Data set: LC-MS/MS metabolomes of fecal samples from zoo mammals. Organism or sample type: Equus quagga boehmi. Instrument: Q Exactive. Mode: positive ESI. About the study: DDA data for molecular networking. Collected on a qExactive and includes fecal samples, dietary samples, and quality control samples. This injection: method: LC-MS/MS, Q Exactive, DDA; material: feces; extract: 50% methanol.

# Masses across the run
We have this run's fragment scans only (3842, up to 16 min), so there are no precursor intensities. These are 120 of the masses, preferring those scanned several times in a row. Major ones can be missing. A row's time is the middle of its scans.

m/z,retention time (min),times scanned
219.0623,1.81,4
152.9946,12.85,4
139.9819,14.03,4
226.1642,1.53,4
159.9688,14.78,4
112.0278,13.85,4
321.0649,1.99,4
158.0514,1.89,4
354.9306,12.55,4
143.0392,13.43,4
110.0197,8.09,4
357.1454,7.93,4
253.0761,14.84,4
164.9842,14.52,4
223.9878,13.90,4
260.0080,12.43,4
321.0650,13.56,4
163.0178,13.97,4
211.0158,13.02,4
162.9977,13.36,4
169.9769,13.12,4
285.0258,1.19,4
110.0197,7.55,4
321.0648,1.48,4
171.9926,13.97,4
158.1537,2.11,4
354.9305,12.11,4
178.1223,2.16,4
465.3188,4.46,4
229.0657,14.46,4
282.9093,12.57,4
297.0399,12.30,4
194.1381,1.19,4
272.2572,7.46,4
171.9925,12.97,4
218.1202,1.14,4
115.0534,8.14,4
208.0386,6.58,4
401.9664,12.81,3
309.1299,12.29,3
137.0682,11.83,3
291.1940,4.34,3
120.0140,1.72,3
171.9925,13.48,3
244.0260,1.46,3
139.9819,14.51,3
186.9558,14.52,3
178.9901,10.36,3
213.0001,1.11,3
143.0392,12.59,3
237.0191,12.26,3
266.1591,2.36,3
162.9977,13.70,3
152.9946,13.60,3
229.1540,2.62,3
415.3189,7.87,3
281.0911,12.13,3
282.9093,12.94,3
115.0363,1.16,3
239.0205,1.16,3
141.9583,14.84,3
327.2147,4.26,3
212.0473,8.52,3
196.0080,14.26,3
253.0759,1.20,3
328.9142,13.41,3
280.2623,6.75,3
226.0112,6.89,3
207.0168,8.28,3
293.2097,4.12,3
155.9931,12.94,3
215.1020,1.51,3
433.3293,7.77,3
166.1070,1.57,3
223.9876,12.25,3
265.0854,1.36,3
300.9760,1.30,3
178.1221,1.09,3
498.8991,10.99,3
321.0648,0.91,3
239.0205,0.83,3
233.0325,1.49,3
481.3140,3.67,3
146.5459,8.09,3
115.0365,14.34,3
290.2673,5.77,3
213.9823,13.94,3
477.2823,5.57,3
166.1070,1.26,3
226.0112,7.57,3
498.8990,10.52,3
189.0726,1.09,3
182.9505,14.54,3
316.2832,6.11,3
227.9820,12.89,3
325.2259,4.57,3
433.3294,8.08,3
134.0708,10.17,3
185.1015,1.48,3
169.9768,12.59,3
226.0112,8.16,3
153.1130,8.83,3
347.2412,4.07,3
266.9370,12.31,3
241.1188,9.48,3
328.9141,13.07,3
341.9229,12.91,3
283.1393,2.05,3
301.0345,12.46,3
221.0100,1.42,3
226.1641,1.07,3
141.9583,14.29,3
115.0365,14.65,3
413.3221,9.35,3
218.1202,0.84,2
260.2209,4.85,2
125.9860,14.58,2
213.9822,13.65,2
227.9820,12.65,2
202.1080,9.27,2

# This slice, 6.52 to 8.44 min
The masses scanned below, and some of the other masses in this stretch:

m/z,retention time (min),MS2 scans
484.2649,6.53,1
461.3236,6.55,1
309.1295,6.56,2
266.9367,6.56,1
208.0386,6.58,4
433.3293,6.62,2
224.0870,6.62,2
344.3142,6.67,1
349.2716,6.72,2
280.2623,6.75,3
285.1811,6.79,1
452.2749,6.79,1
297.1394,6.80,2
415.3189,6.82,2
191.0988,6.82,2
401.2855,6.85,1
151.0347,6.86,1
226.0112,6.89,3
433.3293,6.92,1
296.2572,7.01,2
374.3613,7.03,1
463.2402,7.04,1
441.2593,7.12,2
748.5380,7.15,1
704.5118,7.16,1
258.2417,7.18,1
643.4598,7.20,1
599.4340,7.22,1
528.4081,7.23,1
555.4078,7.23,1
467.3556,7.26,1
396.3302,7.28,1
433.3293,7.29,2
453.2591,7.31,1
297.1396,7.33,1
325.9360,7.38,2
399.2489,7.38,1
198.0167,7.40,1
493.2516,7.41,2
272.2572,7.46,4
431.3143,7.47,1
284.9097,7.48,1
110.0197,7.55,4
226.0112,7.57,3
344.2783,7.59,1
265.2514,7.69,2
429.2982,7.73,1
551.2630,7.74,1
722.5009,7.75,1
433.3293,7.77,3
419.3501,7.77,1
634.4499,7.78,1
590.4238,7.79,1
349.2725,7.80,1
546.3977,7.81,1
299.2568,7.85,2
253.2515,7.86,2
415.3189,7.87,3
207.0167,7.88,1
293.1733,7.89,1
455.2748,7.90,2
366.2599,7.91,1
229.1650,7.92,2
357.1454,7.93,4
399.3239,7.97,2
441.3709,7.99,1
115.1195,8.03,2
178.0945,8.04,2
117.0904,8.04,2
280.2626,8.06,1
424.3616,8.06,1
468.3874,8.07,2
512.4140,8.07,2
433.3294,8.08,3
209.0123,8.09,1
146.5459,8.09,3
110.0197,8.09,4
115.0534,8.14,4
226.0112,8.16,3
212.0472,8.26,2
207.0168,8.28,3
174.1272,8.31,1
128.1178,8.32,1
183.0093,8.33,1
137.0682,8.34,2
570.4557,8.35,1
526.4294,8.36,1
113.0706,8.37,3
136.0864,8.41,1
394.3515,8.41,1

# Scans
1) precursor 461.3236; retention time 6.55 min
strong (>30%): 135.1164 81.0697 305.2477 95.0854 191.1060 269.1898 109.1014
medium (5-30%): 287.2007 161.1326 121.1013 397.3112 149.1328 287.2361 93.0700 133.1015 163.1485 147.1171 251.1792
Best ion formula, uncertain: C28H45O5+.
Annotated peaks:
  81.0697: C6H9+
  93.0700: C7H9+
  95.0854: C7H11+
  109.1014: C8H13+
  121.1013: C9H13+
  133.1015: C10H13+
  135.1164: C10H15+
  147.1171: C11H15+
  149.1328: C11H17+
  161.1326: C12H17+
  163.1485: C12H19+
  191.1060: C12H15O2+
  251.1792: C19H23+
  269.1898: C19H25O+
  287.2007: C19H27O2+
  287.2361: C20H31O+
  305.2477: C20H33O2+
  397.3112: C27H41O2+ loss of CH2O2 + H2O

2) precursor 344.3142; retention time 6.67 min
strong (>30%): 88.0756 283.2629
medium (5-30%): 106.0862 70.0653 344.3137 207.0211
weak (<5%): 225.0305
Tentatively N,N-bis(2-hydroxyethyl)hexadecanamide, CCCCCCCCCCCCCCCC(=O)N(CCO)CCO or a related isomer (C20H41NO3, [M+H]+).
Annotated peaks:
  70.0653: C4H8N+
  88.0756: C4H10NO+
  106.0862: C4H12NO2+
  283.2629: C18H35O2+ loss of C2H7NO
  344.3137: C20H42NO3+ (precursor)

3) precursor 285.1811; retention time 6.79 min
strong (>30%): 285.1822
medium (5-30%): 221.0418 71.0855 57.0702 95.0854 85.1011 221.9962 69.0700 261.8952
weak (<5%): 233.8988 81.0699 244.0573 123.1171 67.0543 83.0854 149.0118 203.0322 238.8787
Composition C17H26NaO2+; not identified further. Another ion of the same compound would help confirm this.
Annotated peaks:
  57.0702: C4H9+
  67.0543: C5H7+
  69.0700: C5H9+
  71.0855: C5H11+
  81.0699: C6H9+
  83.0854: C6H11+
  85.1011: C6H13+
  95.0854: C7H11+
  123.1171: C9H15+
  285.1822: C17H26NaO2+ (precursor)

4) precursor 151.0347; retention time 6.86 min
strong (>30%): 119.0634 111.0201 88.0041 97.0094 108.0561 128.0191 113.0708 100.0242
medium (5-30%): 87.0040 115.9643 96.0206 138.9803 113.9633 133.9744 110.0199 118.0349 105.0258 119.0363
Unassigned.

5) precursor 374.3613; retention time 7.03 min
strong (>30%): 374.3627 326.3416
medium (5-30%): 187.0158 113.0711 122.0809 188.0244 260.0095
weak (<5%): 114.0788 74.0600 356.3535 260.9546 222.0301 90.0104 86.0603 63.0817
Best ion formula, uncertain: C22H48NO3+.

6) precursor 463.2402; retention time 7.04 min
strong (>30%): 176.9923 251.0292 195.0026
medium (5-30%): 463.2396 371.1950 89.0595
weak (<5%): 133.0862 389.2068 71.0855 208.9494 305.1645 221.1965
Tentatively the lipid LPG O-14:1 (C20H41O8P, [M+Na]+).
Annotated peaks:
  89.0595: C4H9O2+
  133.0862: C6H13O3+
  176.9923: C3H7NaO5P+
  195.0026: C3H9NaO6P+
  251.0292: C6H13NaO7P+
  371.1950: C17H33NaO5P+ loss of C3H8O3
  389.2068: C17H35NaO6P+ loss of C3H6O2
  463.2396: C20H41NaO8P+ (precursor)

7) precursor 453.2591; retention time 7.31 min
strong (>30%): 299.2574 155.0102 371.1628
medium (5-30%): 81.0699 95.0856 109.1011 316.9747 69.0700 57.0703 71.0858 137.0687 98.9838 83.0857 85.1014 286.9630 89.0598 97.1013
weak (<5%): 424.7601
Ion C21H42O8P+, likely [M+H]+ of C21H41O8P; structure open. This scan alone may not settle the call.
Annotated peaks:
  57.0703: C4H9+
  69.0700: C5H9+
  71.0858: C5H11+
  81.0699: C6H9+
  83.0857: C6H11+
  85.1014: C6H13+
  89.0598: C4H9O2+
  95.0856: C7H11+
  97.1013: C7H13+
  98.9838: H4O4P+
  109.1011: C8H13+
  155.0102: C3H8O5P+
  299.2574: C18H35O3+

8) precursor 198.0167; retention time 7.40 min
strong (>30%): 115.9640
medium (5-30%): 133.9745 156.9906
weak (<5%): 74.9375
Likely inorganic or metal-containing ion.

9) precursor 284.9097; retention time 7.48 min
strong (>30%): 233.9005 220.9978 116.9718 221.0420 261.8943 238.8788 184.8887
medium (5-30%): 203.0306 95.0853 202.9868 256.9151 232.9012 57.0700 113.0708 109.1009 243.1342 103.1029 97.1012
Likely inorganic or metal-containing ion.

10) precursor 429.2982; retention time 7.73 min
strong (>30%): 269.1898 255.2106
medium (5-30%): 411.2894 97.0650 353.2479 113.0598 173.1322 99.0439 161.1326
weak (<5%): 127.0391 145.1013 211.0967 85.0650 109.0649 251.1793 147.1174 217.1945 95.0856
Composition C27H41O4+; not identified further.
Annotated peaks:
  85.0650: C5H9O+
  97.0650: C6H9O+
  99.0439: C5H7O2+
  109.0649: C7H9O+
  113.0598: C6H9O2+
  127.0391: C6H7O3+
  145.1013: C11H13+
  147.1174: C11H15+
  161.1326: C12H17+
  173.1322: C13H17+
  211.0967: C11H15O4+
  217.1945: C16H25+
  251.1793: C19H23+
  255.2106: C19H27+
  269.1898: C19H25O+
  353.2479: C24H33O2+ loss of C3H8O2
  411.2894: C27H39O3+ loss of H2O

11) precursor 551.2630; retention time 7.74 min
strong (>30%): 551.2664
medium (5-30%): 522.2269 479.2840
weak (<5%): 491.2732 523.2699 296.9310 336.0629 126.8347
Ranked ion formulas (unconfirmed): C27H44NaO8S+, score 0.20. Losses from the precursor: CO to 523.2699.

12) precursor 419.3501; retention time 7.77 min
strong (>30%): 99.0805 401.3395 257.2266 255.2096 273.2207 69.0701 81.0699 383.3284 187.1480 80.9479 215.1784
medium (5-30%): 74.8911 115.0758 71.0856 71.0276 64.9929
Composition C27H47O3+; not identified further. Likely class: Steroids and steroid derivatives.
Possible structures for C27H46O3 [M+H]+ (probability):
  CC1CCC(C(C)C2C(O)CC3C4CCC5CC(O)CCC5(C)C4CCC32C)OC1 (24%)
  Dormantinol, CC(CO)CCC(O)C(C)C1CCC2C3CC=C4CC(O)CCC4(C)C3CCC12C (6%)
  CC(C(O)CCC(C)(C)O)C1CCC2C3CC=C4CC(O)CCC4(C)C3CCC12C (4%)
  3-dehydro-6-deoxo-28-norteasterone, CC(C)CC(O)C(O)C(C)C1CCC2C3CCC4CC(=O)CCC4(C)C3CCC12C (4%)
  other (62%)
Annotated peaks:
  69.0701: C5H9+
  71.0856: C5H11+
  81.0699: C6H9+
  99.0805: C6H11O+
  115.0758: C6H11O2+
  187.1480: C14H19+
  215.1784: C16H23+
  257.2266: C19H29+
  273.2207: C19H29O+

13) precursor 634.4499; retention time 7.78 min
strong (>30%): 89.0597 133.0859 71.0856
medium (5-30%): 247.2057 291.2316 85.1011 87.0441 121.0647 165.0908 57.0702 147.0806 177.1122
[M+NH4]+, C33H60O10, CCCCCCCCCc1ccc(OCCOCCOCCOCCOCCOCCOCCOCCOCCO)cc1, Nonoxynol-9 [level 2] Regioisomers cannot be ruled out by MS2.
Annotated peaks:
  57.0702: C4H9+ from *CCCC
  71.0856: C5H11+ from *CCCCC
  85.1011: C6H13+ from *CCCCCC
  87.0441: C4H7O2+
  89.0597: C4H9O2+ from *CCOCCO
  121.0647: C8H9O+
  133.0859: C6H13O3+ from *CCOCCOCCO
  147.0806: C10H11O+
  165.0908: C10H13O2+
  177.1122: C8H17O4+ from *CCOCCOCCOCCO
  247.2057: C17H27O+ from *CCOc1ccc(CCCCCCCCC)cc1
  291.2316: C19H31O2+ from *CCOCCOc1ccc(CCCCCCCCC)cc1

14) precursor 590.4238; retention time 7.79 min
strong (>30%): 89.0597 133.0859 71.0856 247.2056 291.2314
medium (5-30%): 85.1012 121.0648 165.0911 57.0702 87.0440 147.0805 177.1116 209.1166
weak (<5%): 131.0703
Level 3: related to the [M+NH4]+ ion of Nonoxynol-9, CCCCCCCCCc1ccc(OCCOCCOCCOCCOCCOCCOCCOCCOCCO)cc1, with -C2H4O (-44.0262 Da). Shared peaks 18, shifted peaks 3. Ion C31H60NO9+, neutral C31H56O9. The link is tentative.
Annotated peaks:
  57.0702: C4H9+
  71.0856: C5H11+
  85.1012: C6H13+
  87.0440: C4H7O2+
  121.0648: C8H9O+
  131.0703: C6H11O3+
  147.0805: C10H11O+
  165.0911: C10H13O2+
  209.1166: C12H17O3+
  247.2056: C17H27O+
  291.2314: C19H31O2+

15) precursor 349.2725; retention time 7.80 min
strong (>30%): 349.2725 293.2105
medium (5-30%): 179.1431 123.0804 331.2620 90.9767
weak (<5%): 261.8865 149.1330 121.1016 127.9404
Best ion formula, uncertain: C22H37O3+.
Annotated peaks:
  121.1016: C9H13+
  123.0804: C8H11O+
  149.1330: C11H17+
  179.1431: C12H19O+
  293.2105: C18H29O3+ loss of C4H8
  331.2620: C22H35O2+ loss of H2O
  349.2725: C22H37O3+ (precursor)

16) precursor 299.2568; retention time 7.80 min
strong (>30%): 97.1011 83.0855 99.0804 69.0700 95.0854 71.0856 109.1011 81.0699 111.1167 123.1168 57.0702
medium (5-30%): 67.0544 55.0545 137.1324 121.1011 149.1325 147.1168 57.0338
Composition C18H35O3+; not identified further.
Annotated peaks:
  55.0545: C4H7+
  57.0338: C3H5O+
  57.0702: C4H9+
  67.0544: C5H7+
  69.0700: C5H9+
  71.0856: C5H11+
  81.0699: C6H9+
  83.0855: C6H11+
  95.0854: C7H11+
  97.1011: C7H13+
  99.0804: C6H11O+
  109.1011: C8H13+
  111.1167: C8H15+
  121.1011: C9H13+
  123.1168: C9H15+
  137.1324: C10H17+
  147.1168: C11H15+
  149.1325: C11H17+

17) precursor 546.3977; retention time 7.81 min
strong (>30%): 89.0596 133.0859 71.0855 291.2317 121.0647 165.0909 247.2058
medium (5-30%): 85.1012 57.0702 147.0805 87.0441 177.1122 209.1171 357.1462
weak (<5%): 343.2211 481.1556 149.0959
Ion C29H56NO8+, likely [M+NH4]+ of C29H52O8; structure open.
Possible structures for C29H52O8 [M+NH4]+ (probability):
  CCCCCCCCCc1ccc(OCCOCCOCCOCCOCCOCCOCCO)cc1 (49%)
  CCCCCCC(C)(C)c1ccc(OCCOCCOCCOCCOCCOCCOCCO)cc1 (6%)
  CCC(C)CCC(CC)c1ccc(OCCOCCOCCOCCOCCOCCOCCO)cc1 (5%)
  CC(C)CCCCCCc1ccc(OCCOCCOCCOCCOCCOCCOCCO)cc1 (3%)
  other (37%)
Annotated peaks:
  57.0702: C4H9+
  71.0855: C5H11+
  85.1012: C6H13+
  87.0441: C4H7O2+
  121.0647: C8H9O+
  147.0805: C10H11O+
  165.0909: C10H13O2+
  209.1171: C12H17O3+
  247.2058: C17H27O+
  291.2317: C19H31O2+

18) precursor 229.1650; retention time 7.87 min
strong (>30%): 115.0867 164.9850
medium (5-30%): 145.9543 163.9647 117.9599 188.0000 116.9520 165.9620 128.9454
Composition C10H21N4O2+; not identified further.
Annotated peaks:
  115.0867: C5H11N2O+

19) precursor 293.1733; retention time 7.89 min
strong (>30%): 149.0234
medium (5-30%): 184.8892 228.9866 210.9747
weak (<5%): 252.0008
Ion C17H25O4+, likely [M+H]+ of C17H24O4; structure open.
Possible structures for C17H24O4 [M+H]+ (probability):
  monoisononyl phthalate, CC(C)CCCCCCOC(=O)c1ccccc1C(=O)O (9%)
  2-nonoxycarbonylbenzoic acid, CCCCCCCCCOC(=O)c1ccccc1C(=O)O (5%)
  other (86%)
Annotated peaks:
  149.0234: C8H5O3+

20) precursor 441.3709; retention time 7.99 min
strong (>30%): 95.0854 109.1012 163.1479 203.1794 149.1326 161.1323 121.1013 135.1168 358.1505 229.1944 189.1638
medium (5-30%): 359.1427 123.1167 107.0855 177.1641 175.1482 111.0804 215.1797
Composition C30H49O2+; not identified further.
Annotated peaks:
  95.0854: C7H11+
  107.0855: C8H11+
  109.1012: C8H13+
  111.0804: C7H11O+
  121.1013: C9H13+
  123.1167: C9H15+
  135.1168: C10H15+
  149.1326: C11H17+
  161.1323: C12H17+
  163.1479: C12H19+
  175.1482: C13H19+
  177.1641: C13H21+
  189.1638: C14H21+
  203.1794: C15H23+
  215.1797: C16H23+
  229.1944: C17H25+

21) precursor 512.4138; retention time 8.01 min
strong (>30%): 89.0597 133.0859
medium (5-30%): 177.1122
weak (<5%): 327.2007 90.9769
Ion C26H58NO8+, likely [M+NH4]+ of C26H54O8; structure open. Likely class: Organooxygen compounds.
Annotated peaks:
  89.0597: C4H9O2+
  133.0859: C6H13O3+
  177.1122: C8H17O4+

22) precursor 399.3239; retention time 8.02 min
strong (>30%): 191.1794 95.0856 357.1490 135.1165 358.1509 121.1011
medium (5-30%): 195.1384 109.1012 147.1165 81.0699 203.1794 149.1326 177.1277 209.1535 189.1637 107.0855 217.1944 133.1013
Composition C27H43O2+; not identified further.
Possible structures for C27H44O3 [M+H-H2O]+ (probability):
  3-Epicabraleahydroxylactone, CC1(C2CCC3(C)C2CCC2C4(C)CCC(O)C(C)(C)C4CCC23C)CCC(=O)O1 (19%)
  other (81%)
Annotated peaks:
  81.0699: C6H9+
  95.0856: C7H11+
  107.0855: C8H11+
  109.1012: C8H13+
  121.1011: C9H13+
  133.1013: C10H13+
  135.1165: C10H15+
  147.1165: C11H15+
  149.1326: C11H17+
  177.1277: C12H17O+
  189.1637: C14H21+
  191.1794: C14H23+
  195.1384: C12H19O2+
  203.1794: C15H23+
  209.1535: C13H21O2+
  217.1944: C16H25+

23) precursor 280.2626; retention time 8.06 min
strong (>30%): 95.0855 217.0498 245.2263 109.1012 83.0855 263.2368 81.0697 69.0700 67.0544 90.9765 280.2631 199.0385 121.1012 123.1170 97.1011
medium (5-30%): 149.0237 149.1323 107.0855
Tentatively the lipid FA 18:2 amide (C18H33NO, [M+H]+). This scan alone may not settle the call.
Annotated peaks:
  67.0544: C5H7+
  69.0700: C5H9+
  81.0697: C6H9+
  83.0855: C6H11+
  95.0855: C7H11+
  97.1011: C7H13+
  107.0855: C8H11+
  109.1012: C8H13+
  121.1012: C9H13+
  123.1170: C9H15+
  149.1323: C11H17+
  245.2263: C18H29+ loss of H2O + NH3
  263.2368: C18H31O+ loss of NH3
  280.2631: C18H34NO+ (precursor)

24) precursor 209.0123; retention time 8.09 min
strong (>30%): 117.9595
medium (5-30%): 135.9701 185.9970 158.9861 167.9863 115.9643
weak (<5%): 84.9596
Likely inorganic or metal-containing ion.

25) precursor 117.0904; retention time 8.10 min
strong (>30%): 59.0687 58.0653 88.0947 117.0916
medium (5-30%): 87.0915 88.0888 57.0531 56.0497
Best ion formula, uncertain: C6H13O2+. Possibly formed in the source.

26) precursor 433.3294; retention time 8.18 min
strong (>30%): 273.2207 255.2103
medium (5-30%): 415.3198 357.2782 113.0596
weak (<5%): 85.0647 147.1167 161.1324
Composition C27H45O4+; not identified further.
Annotated peaks:
  113.0596: C6H9O2+
  255.2103: C19H27+
  273.2207: C19H29O+
  357.2782: C24H37O2+ loss of C3H8O2
  415.3198: C27H43O3+ loss of H2O

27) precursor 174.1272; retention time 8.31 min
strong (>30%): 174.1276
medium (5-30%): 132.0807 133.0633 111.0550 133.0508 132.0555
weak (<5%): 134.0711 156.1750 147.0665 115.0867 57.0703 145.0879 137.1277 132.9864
Best ion formula, uncertain: C12H16N+.

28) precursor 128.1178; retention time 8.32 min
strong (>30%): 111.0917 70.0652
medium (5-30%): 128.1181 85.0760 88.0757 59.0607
Composition C6H14N3+; not identified further.
Possible structures for C6H13N3 [M+H]+ (probability):
  2-(2-methyl-4,5-dihydroimidazol-1-yl)ethanamine, CC1=NCCN1CCN (23%)
  (2-methyl-1,4,5,6-tetrahydropyrimidin-6-yl)methanamine, CC1=NCCC(CN)N1 (12%)
  other (65%)
Annotated peaks:
  59.0607: C2H7N2+ loss of C4H7N
  70.0652: C4H8N+ loss of C2H6N2
  85.0760: C4H9N2+ loss of C2H5N
  111.0917: C6H11N2+ loss of NH3
  128.1181: C6H14N3+ (precursor)

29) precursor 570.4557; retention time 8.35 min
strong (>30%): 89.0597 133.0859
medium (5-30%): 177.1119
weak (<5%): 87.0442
Ion C29H64NO9+, likely [M+NH4]+ of C29H60O9; structure open. Likely class: Organooxygen compounds.
Possible structures for C29H60O9 [M+NH4]+ (probability):
  CCCCCCCCCCCC(C)OCCOCCOCCOCCOCCOCCOCCOCCO (26%)
  CCCCCCCCCCCCCOCCOCCOCCOCCOCCOCCOCCOCCO (14%)
  CCCCCCCCCCC(CC)OCCOCCOCCOCCOCCOCCOCCOCCO (in silico) (4%)
  CCCCCCC(CCCCCC)OCCOCCOCCOCCOCCOCCOCCOCCO (in silico) (3%)
  other (53%)
Annotated peaks:
  87.0442: C4H7O2+
  89.0597: C4H9O2+
  133.0859: C6H13O3+
  177.1119: C8H17O4+

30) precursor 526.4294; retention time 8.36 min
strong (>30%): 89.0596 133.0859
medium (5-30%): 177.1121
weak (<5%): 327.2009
Ion C27H60NO8+, likely [M+NH4]+ of C27H56O8; structure open.
Possible structures for C27H56O8 [M+NH4]+ (probability):
  CCCCCCCCCCCCCOCCOCCOCCOCCOCCOCCOCCO (19%)
  CCCCCCCCCCCC(C)OCCOCCOCCOCCOCCOCCOCCO (in silico) (10%)
  other (71%)

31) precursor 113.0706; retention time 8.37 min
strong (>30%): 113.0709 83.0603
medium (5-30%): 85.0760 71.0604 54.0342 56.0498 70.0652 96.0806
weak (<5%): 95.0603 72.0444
Composition C5H9N2O+; not identified further.
Annotated peaks:
  54.0342: C3H4N+ loss of C2H5NO
  56.0498: C3H6N+ loss of C2H3NO
  70.0652: C4H8N+ loss of HNCO
  71.0604: C3H7N2+ loss of C2H2O
  83.0603: C4H7N2+ loss of CH2O
  85.0760: C4H9N2+ loss of CO
  95.0603: C5H7N2+ loss of H2O
  113.0709: C5H9N2O+ (precursor)

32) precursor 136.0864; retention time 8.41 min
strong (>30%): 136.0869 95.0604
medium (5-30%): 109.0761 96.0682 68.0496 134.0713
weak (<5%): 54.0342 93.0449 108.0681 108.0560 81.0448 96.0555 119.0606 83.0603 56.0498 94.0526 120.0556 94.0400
Composition C7H10N3+; not identified further.
Annotated peaks:
  54.0342: C3H4N+ loss of C4H6N2
  56.0498: C3H6N+ loss of C4H4N2
  68.0496: C4H6N+ loss of C3H4N2
  81.0448: C4H5N2+ loss of C3H5N
  83.0603: C4H7N2+ loss of C3H3N
  93.0449: C5H5N2+ loss of C2H5N
  94.0400: C4H4N3+ loss of C3H6
  95.0604: C5H7N2+ loss of C2H3N
  96.0555: C4H6N3+ loss of C3H4
  108.0560: C5H6N3+ loss of C2H4
  108.0681: C6H8N2+•
  109.0761: C6H9N2+ loss of HCN
  119.0606: C7H7N2+ loss of NH3
  120.0556: C6H6N3+ loss of CH4
  136.0869: C7H10N3+ (precursor)

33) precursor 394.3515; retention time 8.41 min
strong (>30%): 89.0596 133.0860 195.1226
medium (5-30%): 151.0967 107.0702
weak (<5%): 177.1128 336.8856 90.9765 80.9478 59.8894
Ion C21H48NO5+, likely [M+NH4]+ of C21H44O5; structure open. Likely class: Organooxygen compounds.
Possible structures for C21H44O5 [M+NH4]+ (probability):
  2-[2-[2-(2-tridecoxyethoxy)ethoxy]ethoxy]ethanol, CCCCCCCCCCCCCOCCOCCOCCOCCO (13%)
  2-[2-[2-(2-tridecan-7-yloxyethoxy)ethoxy]ethoxy]ethanol, CCCCCCC(CCCCCC)OCCOCCOCCOCCO (6%)
  CCCCCCCCCCCC(C)OCCOCCOCCOCCO (in silico) (4%)
  other (77%)
Annotated peaks:
  107.0702: C4H11O3+
  151.0967: C6H15O4+
  195.1226: C8H19O5+

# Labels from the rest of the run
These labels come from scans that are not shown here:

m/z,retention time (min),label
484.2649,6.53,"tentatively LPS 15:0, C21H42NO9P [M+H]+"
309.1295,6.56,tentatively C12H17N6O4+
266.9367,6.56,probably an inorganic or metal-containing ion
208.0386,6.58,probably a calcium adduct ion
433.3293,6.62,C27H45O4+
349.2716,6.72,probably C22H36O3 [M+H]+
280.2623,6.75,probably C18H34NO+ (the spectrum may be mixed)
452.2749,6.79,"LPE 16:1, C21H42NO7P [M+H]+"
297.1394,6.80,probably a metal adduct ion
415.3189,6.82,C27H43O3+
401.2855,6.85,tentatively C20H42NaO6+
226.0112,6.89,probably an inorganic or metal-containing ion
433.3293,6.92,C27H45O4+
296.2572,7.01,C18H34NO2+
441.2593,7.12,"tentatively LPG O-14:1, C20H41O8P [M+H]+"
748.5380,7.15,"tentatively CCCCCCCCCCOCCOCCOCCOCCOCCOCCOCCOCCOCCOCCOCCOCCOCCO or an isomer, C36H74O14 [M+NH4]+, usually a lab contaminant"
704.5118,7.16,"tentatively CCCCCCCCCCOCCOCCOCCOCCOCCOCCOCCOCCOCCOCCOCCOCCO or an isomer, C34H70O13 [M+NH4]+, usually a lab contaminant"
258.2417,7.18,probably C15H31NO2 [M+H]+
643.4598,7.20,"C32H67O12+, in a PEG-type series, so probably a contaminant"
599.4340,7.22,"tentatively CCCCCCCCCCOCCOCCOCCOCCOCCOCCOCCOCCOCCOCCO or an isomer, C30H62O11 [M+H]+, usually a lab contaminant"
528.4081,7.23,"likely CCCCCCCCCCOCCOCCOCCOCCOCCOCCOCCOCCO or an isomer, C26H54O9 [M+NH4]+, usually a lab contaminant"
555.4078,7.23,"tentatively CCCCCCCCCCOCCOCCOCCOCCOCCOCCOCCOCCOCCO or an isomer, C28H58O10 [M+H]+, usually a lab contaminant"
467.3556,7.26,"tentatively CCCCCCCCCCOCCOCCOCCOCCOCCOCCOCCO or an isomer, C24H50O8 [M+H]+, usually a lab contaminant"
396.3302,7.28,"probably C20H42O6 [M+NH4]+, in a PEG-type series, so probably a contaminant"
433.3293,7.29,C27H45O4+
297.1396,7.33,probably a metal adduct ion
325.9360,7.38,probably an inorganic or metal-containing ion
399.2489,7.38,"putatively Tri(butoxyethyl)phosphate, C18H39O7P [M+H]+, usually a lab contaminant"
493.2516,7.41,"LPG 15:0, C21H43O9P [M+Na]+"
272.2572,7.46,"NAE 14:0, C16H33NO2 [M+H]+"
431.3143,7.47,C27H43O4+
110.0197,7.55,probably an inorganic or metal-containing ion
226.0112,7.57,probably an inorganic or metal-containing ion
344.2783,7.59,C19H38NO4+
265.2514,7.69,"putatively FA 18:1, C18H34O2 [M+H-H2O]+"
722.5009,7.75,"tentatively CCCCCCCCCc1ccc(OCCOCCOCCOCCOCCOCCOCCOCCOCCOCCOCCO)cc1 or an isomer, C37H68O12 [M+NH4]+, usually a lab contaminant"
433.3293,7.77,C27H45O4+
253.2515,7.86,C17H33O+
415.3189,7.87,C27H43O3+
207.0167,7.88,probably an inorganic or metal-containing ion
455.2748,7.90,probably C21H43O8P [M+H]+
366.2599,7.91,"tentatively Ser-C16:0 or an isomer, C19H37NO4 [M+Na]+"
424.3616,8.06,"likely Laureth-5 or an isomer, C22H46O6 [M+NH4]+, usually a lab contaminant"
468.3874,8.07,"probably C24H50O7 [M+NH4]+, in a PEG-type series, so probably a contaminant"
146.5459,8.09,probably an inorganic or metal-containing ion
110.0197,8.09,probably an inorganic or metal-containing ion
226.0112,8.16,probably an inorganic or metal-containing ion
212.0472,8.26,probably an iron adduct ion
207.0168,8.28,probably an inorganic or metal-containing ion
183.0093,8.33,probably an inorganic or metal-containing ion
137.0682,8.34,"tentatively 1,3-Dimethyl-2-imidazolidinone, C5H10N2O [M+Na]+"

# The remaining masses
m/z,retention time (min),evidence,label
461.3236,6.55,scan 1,tentatively C28H45O5+
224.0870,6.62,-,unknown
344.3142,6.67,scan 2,"tentatively N,N-bis(2-hydroxyethyl)hexadecanamide or an isomer, C20H41NO3 [M+H]+, usually a lab contaminant"
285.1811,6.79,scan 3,probably C17H26NaO2+
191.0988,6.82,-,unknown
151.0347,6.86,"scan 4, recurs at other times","unknown (perhaps background, or a peak's tail)"
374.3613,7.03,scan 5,tentatively C22H48NO3+
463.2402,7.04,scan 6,"tentatively LPG O-14:1, C20H41O8P [M+Na]+"
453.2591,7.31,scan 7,probably C21H41O8P [M+H]+
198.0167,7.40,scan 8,probably an inorganic or metal-containing ion
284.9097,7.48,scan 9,probably an inorganic or metal-containing ion
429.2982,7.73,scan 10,C27H41O4+
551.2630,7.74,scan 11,unknown
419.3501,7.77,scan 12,C27H47O3+
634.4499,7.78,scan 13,"putatively Nonoxynol-9, C33H60O10 [M+NH4]+, usually a lab contaminant"
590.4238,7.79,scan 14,"probably C31H56O9 [M+NH4]+, in a PEG-type series, so probably a contaminant"
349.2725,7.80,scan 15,tentatively C22H37O3+
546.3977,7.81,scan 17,"probably C29H52O8 [M+NH4]+, in a PEG-type series, so probably a contaminant"
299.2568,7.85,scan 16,C18H35O3+
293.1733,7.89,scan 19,probably C17H24O4 [M+H]+
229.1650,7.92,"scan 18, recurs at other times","C10H21N4O2+ (perhaps background, or a peak's tail)"
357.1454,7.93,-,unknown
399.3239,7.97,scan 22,C27H43O2+
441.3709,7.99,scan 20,C30H49O2+
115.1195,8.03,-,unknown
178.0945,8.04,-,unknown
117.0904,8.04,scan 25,tentatively C6H13O2+
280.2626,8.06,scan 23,"tentatively FA 18:2 amide, C18H33NO [M+H]+"
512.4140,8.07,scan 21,"probably C26H54O8 [M+NH4]+, in a PEG-type series, so probably a contaminant"
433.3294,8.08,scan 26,C27H45O4+
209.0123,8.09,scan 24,probably an inorganic or metal-containing ion
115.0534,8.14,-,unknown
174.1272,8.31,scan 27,tentatively C12H16N+
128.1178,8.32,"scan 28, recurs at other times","C6H14N3+ (perhaps background, or a peak's tail)"
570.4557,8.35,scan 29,"probably C29H60O9 [M+NH4]+, in a PEG-type series, so probably a contaminant"
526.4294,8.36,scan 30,"probably C27H56O8 [M+NH4]+, in a PEG-type series, so probably a contaminant"
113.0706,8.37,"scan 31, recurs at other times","C5H9N2O+ (perhaps background, or a peak's tail)"
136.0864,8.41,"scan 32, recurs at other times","C7H10N3+ (perhaps background, or a peak's tail)"
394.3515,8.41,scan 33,"probably C21H44O5 [M+NH4]+, in a PEG-type series, so probably a contaminant"